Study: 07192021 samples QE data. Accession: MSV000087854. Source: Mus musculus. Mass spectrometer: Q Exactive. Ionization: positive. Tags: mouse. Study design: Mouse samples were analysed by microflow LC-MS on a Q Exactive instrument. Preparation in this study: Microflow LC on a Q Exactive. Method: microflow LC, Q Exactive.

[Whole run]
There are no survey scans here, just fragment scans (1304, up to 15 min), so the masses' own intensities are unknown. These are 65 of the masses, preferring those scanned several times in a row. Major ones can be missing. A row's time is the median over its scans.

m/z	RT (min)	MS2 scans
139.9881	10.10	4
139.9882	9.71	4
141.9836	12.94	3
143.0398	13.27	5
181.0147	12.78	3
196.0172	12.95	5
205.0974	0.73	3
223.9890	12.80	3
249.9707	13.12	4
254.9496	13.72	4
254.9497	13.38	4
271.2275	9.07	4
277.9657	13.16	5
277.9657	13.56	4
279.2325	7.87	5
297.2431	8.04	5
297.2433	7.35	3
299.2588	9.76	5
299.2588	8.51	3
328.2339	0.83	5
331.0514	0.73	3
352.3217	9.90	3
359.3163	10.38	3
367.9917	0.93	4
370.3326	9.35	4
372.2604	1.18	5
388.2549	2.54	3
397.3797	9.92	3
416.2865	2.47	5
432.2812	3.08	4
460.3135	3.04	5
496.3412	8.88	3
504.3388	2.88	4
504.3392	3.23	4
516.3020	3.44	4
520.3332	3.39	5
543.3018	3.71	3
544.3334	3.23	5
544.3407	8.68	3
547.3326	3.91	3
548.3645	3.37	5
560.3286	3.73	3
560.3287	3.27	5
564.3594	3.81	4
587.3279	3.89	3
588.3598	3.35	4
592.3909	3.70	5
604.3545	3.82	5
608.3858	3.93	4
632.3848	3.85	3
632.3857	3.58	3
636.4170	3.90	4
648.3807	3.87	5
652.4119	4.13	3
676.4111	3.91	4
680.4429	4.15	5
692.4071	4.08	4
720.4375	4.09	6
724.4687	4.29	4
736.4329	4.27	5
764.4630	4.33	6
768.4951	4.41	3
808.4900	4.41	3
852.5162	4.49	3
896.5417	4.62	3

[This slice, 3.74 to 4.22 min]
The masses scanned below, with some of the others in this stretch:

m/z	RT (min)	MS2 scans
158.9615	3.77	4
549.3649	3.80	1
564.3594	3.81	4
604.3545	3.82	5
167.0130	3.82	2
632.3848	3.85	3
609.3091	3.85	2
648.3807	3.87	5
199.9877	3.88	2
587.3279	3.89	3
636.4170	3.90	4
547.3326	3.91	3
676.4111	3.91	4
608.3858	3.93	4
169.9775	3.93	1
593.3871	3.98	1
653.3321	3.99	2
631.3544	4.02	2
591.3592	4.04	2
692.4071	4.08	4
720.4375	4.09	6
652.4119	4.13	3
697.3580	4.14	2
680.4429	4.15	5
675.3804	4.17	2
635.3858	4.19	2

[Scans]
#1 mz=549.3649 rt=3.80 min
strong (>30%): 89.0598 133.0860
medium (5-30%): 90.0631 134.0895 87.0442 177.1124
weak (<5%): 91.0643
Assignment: Best ion formula, uncertain: C28H53O10+.
Peaks:
- 87.0442 = C4H7O2+
- 89.0598 = C4H9O2+
- 133.0860 = C6H13O3+
- 177.1124 = C8H17O4+

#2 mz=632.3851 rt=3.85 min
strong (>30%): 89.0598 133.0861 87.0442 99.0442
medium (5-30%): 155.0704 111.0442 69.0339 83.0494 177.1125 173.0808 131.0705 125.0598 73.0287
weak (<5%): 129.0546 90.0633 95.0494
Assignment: Best ion formula, uncertain: C28H58NO14+.
Peaks:
- 69.0339 = C4H5O+
- 73.0287 = C3H5O2+
- 83.0494 = C5H7O+
- 87.0442 = C4H7O2+
- 89.0598 = C4H9O2+
- 95.0494 = C6H7O+
- 99.0442 = C5H7O2+
- 111.0442 = C6H7O2+
- 125.0598 = C7H9O2+
- 129.0546 = C6H9O3+
- 131.0705 = C6H11O3+
- 133.0861 = C6H13O3+
- 155.0704 = C8H11O3+
- 173.0808 = C8H13O4+
- 177.1125 = C8H17O4+

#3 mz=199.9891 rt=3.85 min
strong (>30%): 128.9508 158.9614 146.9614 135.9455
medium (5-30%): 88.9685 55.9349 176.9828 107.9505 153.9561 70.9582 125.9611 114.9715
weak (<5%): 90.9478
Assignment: Likely inorganic or metal-containing ion.

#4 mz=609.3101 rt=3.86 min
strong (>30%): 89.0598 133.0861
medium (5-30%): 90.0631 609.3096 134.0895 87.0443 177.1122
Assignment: Likely formula C26H50O14 ([M+Na]+, ion C26H50NaO14+). Another ion of the same compound would help confirm this.
Peaks:
- 87.0443 = C4H7O2+
- 89.0598 = C4H9O2+
- 133.0861 = C6H13O3+
- 177.1122 = C8H17O4+
- 609.3096 = precursor

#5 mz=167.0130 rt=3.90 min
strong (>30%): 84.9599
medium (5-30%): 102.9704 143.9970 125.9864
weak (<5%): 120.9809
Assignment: Probably not a sample metabolite as such: calcium adduct ion, CaC5H7N2O2+.

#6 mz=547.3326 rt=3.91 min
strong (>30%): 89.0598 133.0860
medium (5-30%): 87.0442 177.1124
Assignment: Likely dodecaethylene glycol, OCCOCCOCCOCCOCCOCCOCCOCCOCCOCCOCCOCCO (C24H50O13, [M+H]+). Likely class: Organooxygen compounds.
Ranked candidates for C24H50O13 [M+H]+:
- dodecaethylene glycol, OCCOCCOCCOCCOCCOCCOCCOCCOCCOCCOCCOCCO (0.84)
- something else (0.16)
Peaks:
- 87.0442 = C4H7O2+
- 89.0598 = C4H9O2+ from *CCOCCO
- 133.0860 = C6H13O3+ from *CCOCCOCCO
- 177.1124 = C8H17O4+ from *CCOCCOCCOCCO

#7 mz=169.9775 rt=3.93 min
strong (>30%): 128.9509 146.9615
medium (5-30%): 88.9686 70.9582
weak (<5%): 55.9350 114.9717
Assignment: Likely inorganic or metal-containing ion.

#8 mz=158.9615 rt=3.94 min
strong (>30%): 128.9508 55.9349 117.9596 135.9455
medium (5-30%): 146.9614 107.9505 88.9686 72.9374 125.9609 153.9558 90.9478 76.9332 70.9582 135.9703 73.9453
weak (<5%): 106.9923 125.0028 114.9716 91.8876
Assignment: Likely salt cluster ion.

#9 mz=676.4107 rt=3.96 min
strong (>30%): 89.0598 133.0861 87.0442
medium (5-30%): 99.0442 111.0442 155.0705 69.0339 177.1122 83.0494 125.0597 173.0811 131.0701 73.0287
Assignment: Best ion formula, uncertain: C30H62NO15+.
Ranked candidates for C30H58O15 [M+NH4]+:
- CCOCCOCCOCCOCCOCCOC1COC2C(OCCOCCOCCOCCOCCOCCO)COC12 (in silico) (0.12)
- something else (0.88)
Peaks:
- 69.0339 = C4H5O+
- 73.0287 = C3H5O2+
- 83.0494 = C5H7O+
- 87.0442 = C4H7O2+
- 89.0598 = C4H9O2+
- 99.0442 = C5H7O2+
- 111.0442 = C6H7O2+
- 125.0597 = C7H9O2+
- 131.0701 = C6H11O3+
- 133.0861 = C6H13O3+
- 155.0705 = C8H11O3+
- 173.0811 = C8H13O4+
- 177.1122 = C8H17O4+

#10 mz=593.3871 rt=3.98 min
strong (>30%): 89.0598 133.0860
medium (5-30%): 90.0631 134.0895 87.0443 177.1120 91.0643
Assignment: Fragments with one fitting formula: 133.0860 C6H13O3+, 89.0598 C4H9O2+, 87.0443 C4H7O2+.

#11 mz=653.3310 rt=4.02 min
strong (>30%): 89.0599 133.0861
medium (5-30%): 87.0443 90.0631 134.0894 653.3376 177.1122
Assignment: Fragments with one fitting formula: 133.0861 C6H13O3+, 89.0599 C4H9O2+, 87.0443 C4H7O2+. Formula candidates: C35H50NaO10+ 0.31; C37H49O10+ 0.09.

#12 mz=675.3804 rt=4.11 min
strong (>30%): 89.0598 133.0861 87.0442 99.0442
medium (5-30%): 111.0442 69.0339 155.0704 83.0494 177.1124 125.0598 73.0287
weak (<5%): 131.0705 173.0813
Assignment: Best ion formula, uncertain: C30H59O16+.
Peaks:
- 69.0339 = C4H5O+
- 73.0287 = C3H5O2+
- 83.0494 = C5H7O+
- 87.0442 = C4H7O2+
- 89.0598 = C4H9O2+
- 99.0442 = C5H7O2+
- 111.0442 = C6H7O2+
- 125.0598 = C7H9O2+
- 131.0705 = C6H11O3+
- 133.0861 = C6H13O3+
- 155.0704 = C8H11O3+
- 173.0813 = C8H13O4+
- 177.1124 = C8H17O4+

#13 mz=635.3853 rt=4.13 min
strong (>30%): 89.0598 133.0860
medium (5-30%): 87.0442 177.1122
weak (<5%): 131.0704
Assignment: Likely HO-PEG14-OH, OCCOCCOCCOCCOCCOCCOCCOCCOCCOCCOCCOCCOCCOCCO (C28H58O15, [M+H]+). Likely class: Organooxygen compounds.
Ranked candidates for C28H58O15 [M+H]+:
- HO-PEG14-OH, OCCOCCOCCOCCOCCOCCOCCOCCOCCOCCOCCOCCOCCOCCO (0.83)
- something else (0.17)
Peaks:
- 87.0442 = C4H7O2+
- 89.0598 = C4H9O2+ from *CCOCCO
- 131.0704 = C6H11O3+
- 133.0860 = C6H13O3+ from *CCOCCOCCO
- 177.1122 = C8H17O4+ from *CCOCCOCCOCCO

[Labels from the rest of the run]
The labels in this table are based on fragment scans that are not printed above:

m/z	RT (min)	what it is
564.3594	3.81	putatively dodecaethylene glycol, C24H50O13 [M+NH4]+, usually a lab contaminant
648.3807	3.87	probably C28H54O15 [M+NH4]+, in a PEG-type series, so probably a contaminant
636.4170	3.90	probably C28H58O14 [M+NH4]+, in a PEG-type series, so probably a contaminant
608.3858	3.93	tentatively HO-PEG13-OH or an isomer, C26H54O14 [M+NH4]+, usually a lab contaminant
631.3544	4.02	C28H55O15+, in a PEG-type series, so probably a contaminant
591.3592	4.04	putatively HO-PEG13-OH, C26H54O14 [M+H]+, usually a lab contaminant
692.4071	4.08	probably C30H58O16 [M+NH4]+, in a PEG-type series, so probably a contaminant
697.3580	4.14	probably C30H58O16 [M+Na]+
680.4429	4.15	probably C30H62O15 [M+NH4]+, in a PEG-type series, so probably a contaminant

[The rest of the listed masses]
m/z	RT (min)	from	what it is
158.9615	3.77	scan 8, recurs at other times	probably a salt cluster ion (perhaps background, or a peak's tail)
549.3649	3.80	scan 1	tentatively C28H53O10+
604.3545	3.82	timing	probably [M+NH4]+ of the molecule that gives 609.3091 (C26H50O14)
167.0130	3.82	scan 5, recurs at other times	probably a calcium adduct ion (perhaps background, or a peak's tail)
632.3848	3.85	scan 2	tentatively C28H58NO14+, in a PEG-type series, so probably a contaminant
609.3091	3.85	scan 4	probably C26H50O14 [M+Na]+
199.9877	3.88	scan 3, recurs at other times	probably an inorganic or metal-containing ion (perhaps background, or a peak's tail)
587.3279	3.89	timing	probably [M+H]+ of the molecule that gives 609.3091 (C26H50O14)
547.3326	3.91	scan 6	likely dodecaethylene glycol, C24H50O13 [M+H]+, usually a lab contaminant
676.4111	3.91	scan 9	tentatively C30H62NO15+, in a PEG-type series, so probably a contaminant
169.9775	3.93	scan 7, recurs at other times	probably an inorganic or metal-containing ion (perhaps background, or a peak's tail)
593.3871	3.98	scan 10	no label
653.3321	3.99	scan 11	no label
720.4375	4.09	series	likely an ethoxylated polymer, in a series with steps of C2H4O
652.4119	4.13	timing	probably [M+NH4]+ of the molecule that gives 635.3858 (likely HO-PEG14-OH), usually a lab contaminant
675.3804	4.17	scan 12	tentatively C30H59O16+, in a PEG-type series, so probably a contaminant
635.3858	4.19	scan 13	likely HO-PEG14-OH, C28H58O15 [M+H]+, usually a lab contaminant

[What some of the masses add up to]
- At 3.85 min, 3 masses probably come from one molecule, C26H50O14: 609.3091 [M+Na]+, 587.3279 [M+H]+ and 604.3545 [M+NH4]+.
- At 4.19 min, 2 masses probably come from one molecule, likely HO-PEG14-OH (C28H58O15), usually a lab contaminant: 635.3858 [M+H]+ and 652.4119 [M+NH4]+.